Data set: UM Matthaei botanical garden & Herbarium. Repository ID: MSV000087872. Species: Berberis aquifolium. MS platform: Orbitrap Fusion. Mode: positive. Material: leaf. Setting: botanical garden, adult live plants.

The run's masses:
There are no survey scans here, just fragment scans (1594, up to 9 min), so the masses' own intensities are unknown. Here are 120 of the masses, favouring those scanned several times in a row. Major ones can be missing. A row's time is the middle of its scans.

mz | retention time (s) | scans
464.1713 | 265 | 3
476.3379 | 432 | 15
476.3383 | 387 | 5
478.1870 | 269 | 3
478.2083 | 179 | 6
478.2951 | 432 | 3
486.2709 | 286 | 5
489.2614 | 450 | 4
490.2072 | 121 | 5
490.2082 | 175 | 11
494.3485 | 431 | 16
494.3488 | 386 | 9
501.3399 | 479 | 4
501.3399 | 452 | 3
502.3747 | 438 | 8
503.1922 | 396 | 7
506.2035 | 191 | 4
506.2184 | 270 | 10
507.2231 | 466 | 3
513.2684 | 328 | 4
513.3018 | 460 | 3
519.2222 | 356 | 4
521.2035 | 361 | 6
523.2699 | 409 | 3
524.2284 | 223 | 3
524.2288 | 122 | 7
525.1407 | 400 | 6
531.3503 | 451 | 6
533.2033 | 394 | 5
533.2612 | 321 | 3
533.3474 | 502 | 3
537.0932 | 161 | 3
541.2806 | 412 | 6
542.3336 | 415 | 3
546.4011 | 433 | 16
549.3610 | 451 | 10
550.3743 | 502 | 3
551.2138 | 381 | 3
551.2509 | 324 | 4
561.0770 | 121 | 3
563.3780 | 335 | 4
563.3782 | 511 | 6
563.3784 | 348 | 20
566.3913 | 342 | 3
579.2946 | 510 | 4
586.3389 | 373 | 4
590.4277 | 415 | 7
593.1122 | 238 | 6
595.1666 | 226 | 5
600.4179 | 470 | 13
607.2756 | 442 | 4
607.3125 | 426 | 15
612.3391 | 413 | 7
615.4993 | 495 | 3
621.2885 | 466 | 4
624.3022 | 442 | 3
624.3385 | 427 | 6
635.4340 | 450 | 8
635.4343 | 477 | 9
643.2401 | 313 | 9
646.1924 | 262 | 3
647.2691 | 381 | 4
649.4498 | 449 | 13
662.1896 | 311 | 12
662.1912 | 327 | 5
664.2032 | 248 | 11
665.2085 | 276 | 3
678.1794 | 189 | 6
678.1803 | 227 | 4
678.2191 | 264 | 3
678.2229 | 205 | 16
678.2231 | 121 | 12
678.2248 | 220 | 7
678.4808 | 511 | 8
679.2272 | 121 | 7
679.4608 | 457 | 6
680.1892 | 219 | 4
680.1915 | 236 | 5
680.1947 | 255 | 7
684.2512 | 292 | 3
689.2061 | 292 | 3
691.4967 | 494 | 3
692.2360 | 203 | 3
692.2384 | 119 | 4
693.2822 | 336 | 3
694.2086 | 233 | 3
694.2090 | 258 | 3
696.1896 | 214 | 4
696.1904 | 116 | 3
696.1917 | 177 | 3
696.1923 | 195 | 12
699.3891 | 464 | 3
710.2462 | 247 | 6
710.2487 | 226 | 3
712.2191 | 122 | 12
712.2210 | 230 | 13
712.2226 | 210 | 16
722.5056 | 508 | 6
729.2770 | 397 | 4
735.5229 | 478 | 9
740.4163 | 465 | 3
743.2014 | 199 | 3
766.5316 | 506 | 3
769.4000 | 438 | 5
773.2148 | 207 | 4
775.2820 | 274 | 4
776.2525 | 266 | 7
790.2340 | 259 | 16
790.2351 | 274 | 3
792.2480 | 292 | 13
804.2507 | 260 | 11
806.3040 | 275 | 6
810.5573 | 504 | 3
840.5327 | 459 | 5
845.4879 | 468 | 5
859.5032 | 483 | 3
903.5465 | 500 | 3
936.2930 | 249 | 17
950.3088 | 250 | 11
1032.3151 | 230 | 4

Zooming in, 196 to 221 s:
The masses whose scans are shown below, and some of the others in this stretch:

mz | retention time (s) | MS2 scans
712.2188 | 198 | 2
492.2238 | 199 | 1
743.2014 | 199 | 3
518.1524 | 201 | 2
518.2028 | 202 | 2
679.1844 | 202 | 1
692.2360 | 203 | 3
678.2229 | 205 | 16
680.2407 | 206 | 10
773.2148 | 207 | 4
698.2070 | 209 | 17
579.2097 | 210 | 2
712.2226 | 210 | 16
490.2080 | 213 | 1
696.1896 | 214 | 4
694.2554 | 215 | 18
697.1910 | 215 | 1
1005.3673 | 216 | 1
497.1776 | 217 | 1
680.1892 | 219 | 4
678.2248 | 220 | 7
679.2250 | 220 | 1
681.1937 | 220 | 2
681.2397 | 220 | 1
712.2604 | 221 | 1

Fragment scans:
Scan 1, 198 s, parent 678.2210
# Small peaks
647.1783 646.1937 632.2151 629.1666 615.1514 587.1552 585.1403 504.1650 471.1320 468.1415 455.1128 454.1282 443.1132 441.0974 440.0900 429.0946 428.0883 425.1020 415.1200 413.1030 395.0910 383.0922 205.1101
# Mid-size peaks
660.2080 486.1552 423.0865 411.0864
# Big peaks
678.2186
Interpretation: Losses from the precursor: CH5N to 647.1783. Formula candidates: C35H36NO13+ 0.34.

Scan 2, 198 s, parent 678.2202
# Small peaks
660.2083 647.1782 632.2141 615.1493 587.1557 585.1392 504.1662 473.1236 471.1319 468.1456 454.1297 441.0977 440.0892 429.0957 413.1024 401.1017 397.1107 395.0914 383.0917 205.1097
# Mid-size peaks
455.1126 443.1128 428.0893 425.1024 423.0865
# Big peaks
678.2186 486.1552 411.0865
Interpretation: Losses from the precursor: H2O to 660.2083. Formula candidates: C35H36NO13+ 0.41.

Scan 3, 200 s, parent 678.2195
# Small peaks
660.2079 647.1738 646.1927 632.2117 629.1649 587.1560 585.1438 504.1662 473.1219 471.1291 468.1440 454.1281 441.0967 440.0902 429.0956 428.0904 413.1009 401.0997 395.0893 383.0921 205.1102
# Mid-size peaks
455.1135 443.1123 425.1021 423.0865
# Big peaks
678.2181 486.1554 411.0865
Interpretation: Losses from the precursor: H2O to 660.2079. Formula candidates: C35H36NO13+ 0.62. If right, neutral C35H35NO13, [M+H]+. Assuming C35H36NO13+: assigned product ions: 660.2079 C35H34NO12+, 647.1738 C34H31O13+, 632.2117 C34H34NO11+, 504.1662 C28H26NO8+, 486.1554 C28H24NO7+, 473.1219 C27H21O8+, 471.1291 C24H23O10+, 468.1440 C28H22NO6+, 455.1135 C27H19O7+, 454.1281 C27H20NO6+, 443.1123 C26H19O7+, 441.0967 C26H17O7+, 429.0956 C25H17O7+, 425.1021 C26H17O6+, 423.0865 C26H15O6+, 413.1009 C25H17O6+, 411.0865 C25H15O6+, 383.0921 C24H15O5+.

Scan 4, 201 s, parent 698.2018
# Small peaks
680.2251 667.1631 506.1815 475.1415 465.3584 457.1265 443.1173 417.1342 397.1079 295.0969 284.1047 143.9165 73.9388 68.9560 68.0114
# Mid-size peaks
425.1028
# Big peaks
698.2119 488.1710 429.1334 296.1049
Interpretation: Formula candidates: C41H32NO10+ 0.52. If right, neutral C41H31NO10, [M+H]+. Assuming C41H32NO10+: fragment formulas: 667.1631 C40H27O10+, 457.1265 C27H21O7+, 429.1334 C26H21O6+, 425.1028 C26H17O6+, 417.1342 C25H21O6+, 397.1079 C25H17O5+, 295.0969 C18H15O4+.

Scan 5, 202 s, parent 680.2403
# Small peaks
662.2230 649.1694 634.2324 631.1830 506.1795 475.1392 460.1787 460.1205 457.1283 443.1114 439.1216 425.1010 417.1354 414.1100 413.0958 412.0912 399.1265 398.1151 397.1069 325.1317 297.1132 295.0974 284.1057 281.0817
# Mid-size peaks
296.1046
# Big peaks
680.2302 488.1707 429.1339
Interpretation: Formula candidates: C41H34N3O7+ 0.21.

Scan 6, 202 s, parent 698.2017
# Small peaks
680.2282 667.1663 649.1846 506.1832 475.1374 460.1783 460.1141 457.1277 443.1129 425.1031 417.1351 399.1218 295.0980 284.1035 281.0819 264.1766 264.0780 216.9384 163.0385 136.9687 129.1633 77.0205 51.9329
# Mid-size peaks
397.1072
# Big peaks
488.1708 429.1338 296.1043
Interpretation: Formula candidates: C41H32NO10+ 0.46.

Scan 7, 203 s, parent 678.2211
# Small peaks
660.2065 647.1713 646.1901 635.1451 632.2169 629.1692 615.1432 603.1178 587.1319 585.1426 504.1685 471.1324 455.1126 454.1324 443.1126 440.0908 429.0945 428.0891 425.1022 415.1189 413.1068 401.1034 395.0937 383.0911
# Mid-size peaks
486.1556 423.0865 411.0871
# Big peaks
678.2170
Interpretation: Losses from the precursor: CH2O2 to 632.2169. Formula candidates: C26H41NNaO18+ 0.11.

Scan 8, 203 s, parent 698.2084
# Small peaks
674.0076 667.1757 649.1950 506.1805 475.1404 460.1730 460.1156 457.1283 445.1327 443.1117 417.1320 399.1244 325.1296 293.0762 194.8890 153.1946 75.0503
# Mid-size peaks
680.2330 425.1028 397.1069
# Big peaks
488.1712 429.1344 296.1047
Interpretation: Formula candidates: C34H36NO15+ 0.68. Assuming C34H36NO15+: assigned product ions: 506.1805 C28H28NO8+, 488.1712 C28H26NO7+, 475.1404 C27H23O8+, 457.1283 C27H21O7+, 443.1117 C26H19O7+, 429.1344 C26H21O6+, 425.1028 C26H17O6+, 417.1320 C25H21O6+, 399.1244 C25H19O5+, 397.1069 C25H17O5+.

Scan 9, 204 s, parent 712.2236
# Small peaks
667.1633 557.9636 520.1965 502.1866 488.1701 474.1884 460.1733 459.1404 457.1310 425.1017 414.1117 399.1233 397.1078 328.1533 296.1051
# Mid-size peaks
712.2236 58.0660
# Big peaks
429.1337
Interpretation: Formula candidates: C35H38NO15+ 0.56. Assuming C35H38NO15+: assigned product ions: 502.1866 C29H28NO7+, 488.1701 C28H26NO7+, 429.1337 C26H21O6+, 425.1017 C26H17O6+, 397.1078 C25H17O5+.

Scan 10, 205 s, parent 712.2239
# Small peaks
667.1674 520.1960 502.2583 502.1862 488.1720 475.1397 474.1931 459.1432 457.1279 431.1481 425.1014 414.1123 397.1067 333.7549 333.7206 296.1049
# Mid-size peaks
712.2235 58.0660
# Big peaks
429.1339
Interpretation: Formula candidates: C35H38NO15+ 0.61. Assuming C35H38NO15+: assigned ions: 667.1674 C33H31O15+, 502.1862 C29H28NO7+, 488.1720 C28H26NO7+, 457.1279 C27H21O7+, 429.1339 C26H21O6+, 425.1014 C26H17O6+, 397.1067 C25H17O5+.

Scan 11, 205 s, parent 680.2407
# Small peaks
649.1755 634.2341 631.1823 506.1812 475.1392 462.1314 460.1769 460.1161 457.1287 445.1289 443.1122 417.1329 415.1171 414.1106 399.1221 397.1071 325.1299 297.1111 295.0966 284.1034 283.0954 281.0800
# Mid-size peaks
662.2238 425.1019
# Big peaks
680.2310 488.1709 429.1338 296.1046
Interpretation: Unknown.

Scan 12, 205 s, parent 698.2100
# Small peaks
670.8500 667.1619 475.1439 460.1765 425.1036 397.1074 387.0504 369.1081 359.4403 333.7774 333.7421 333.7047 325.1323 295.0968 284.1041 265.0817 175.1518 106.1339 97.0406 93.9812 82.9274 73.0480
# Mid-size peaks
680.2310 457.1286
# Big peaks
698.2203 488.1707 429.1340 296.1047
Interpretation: Formula candidates: C34H36NO15+ 0.20.

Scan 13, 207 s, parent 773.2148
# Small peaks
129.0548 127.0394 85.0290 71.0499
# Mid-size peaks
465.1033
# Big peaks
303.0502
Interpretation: Ion C33H41O21+, likely [M+H]+ of C33H40O21; structure open. (p = 1.00).
Fragment ions:
  m/z 71.0499 C4H7O+
  m/z 85.0290 C4H5O2+
  m/z 303.0502 C15H11O7+
  m/z 465.1033 C21H21O12+
Chance of each structure for C33H40O21 [M+H]+:
  0.08 CC1OC(OC2C(Oc3c(-c4ccc(O)c(O)c4)oc4cc(OC5OC(CO)C(O)C(O)C5O)cc(O)c4c3=O)OC(CO)C(O)C2O)C(O)C(O)C1O
  0.04 CC1OC(OCC2OC(Oc3c(-c4ccc(O)cc4)oc4cc(O)c(OC5OC(CO)C(O)C(O)C5O)c(O)c4c3=O)C(O)C(O)C2O)C(O)C(O)C1O
  0.03 CC1OC(OCC2OC(Oc3cc(O)c4c(=O)c(OC5OC(CO)C(O)C(O)C5O)c(-c5ccc(O)c(O)c5)oc4c3)C(O)C(O)C2O)C(O)C(O)C1O
  0.85 something else

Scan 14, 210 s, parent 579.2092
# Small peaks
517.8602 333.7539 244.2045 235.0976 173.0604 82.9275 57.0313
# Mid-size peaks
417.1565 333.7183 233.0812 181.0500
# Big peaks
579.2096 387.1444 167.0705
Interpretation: The ion is C28H35O13+. (p = 1.00). Class: Lignan glycosides.
Fragment ions:
  m/z 167.0705 C9H11O3+
  m/z 173.0604 C11H9O2+
  m/z 181.0500 C9H9O4+
  m/z 233.0812 C13H13O4+
  m/z 235.0976 C13H15O4+
  m/z 387.1444 C21H23O7+ (loss of C7H12O6)
  m/z 417.1565 C22H25O8+ (loss of C6H10O5)
  m/z 579.2096 precursor
Chance of each structure for C28H36O14 [M+H-H2O]+:
  0.15 COc1cc(C2OCC3(OC4OC(CO)C(O)C(O)C4O)C(c4cc(OC)c(O)c(OC)c4)OCC23)cc(OC)c1O
  0.85 something else

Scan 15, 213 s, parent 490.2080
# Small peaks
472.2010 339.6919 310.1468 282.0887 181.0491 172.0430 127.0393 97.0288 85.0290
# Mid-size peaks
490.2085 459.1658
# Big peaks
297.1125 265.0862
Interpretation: The ion is C25H32NO9+. A better scan would help confirm this. (p = 0.90).
Fragment ions:
  m/z 85.0290 C4H5O2+
  m/z 265.0862 C17H13O3+
  m/z 297.1125 C18H17O4+ (loss of C7H15NO5)
  m/z 459.1658 C24H27O9+ (loss of CH5N)
  m/z 490.2085 precursor

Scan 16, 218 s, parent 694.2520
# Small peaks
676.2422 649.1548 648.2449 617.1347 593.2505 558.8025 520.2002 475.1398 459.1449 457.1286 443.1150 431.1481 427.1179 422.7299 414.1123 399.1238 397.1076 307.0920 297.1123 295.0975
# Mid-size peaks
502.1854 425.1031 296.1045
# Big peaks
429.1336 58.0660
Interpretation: Fragments with one fitting formula: 58.0660 C3H8N+. Formula candidates: C36H40NO13+ 0.29.

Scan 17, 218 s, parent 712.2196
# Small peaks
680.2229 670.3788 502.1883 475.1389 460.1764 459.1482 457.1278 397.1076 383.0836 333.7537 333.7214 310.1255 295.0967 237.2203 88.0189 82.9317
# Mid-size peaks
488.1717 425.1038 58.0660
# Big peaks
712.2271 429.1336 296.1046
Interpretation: Fragments with one fitting formula: 58.0660 C3H8N+. Formula candidates: C30H38N3O17+ 0.36; C42H34NO10+ 0.11.

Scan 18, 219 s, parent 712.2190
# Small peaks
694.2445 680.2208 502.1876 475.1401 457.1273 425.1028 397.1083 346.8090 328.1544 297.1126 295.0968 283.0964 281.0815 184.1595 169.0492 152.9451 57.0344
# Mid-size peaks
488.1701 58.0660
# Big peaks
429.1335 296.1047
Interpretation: Fragments with one fitting formula: 58.0660 C3H8N+. Formula candidates: C42H34NO10+ 0.35.

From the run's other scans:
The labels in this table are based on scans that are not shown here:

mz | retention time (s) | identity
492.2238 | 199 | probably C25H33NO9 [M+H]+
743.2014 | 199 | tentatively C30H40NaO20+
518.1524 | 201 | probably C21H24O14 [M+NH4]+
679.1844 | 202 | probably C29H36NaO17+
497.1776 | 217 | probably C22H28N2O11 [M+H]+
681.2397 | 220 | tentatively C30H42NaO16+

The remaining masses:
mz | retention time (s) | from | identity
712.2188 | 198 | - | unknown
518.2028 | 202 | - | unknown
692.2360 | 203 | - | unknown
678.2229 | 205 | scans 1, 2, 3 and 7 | unknown
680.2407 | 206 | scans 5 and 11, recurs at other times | unknown (perhaps background, or a peak's tail)
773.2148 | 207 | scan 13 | probably C33H40O21 [M+H]+
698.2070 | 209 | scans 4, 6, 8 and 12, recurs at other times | unknown (perhaps background, or a peak's tail)
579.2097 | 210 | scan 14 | C28H35O13+
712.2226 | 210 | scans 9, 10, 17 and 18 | unknown
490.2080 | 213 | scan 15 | probably C25H32NO9+
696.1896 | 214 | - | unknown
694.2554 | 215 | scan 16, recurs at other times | unknown (perhaps background, or a peak's tail)
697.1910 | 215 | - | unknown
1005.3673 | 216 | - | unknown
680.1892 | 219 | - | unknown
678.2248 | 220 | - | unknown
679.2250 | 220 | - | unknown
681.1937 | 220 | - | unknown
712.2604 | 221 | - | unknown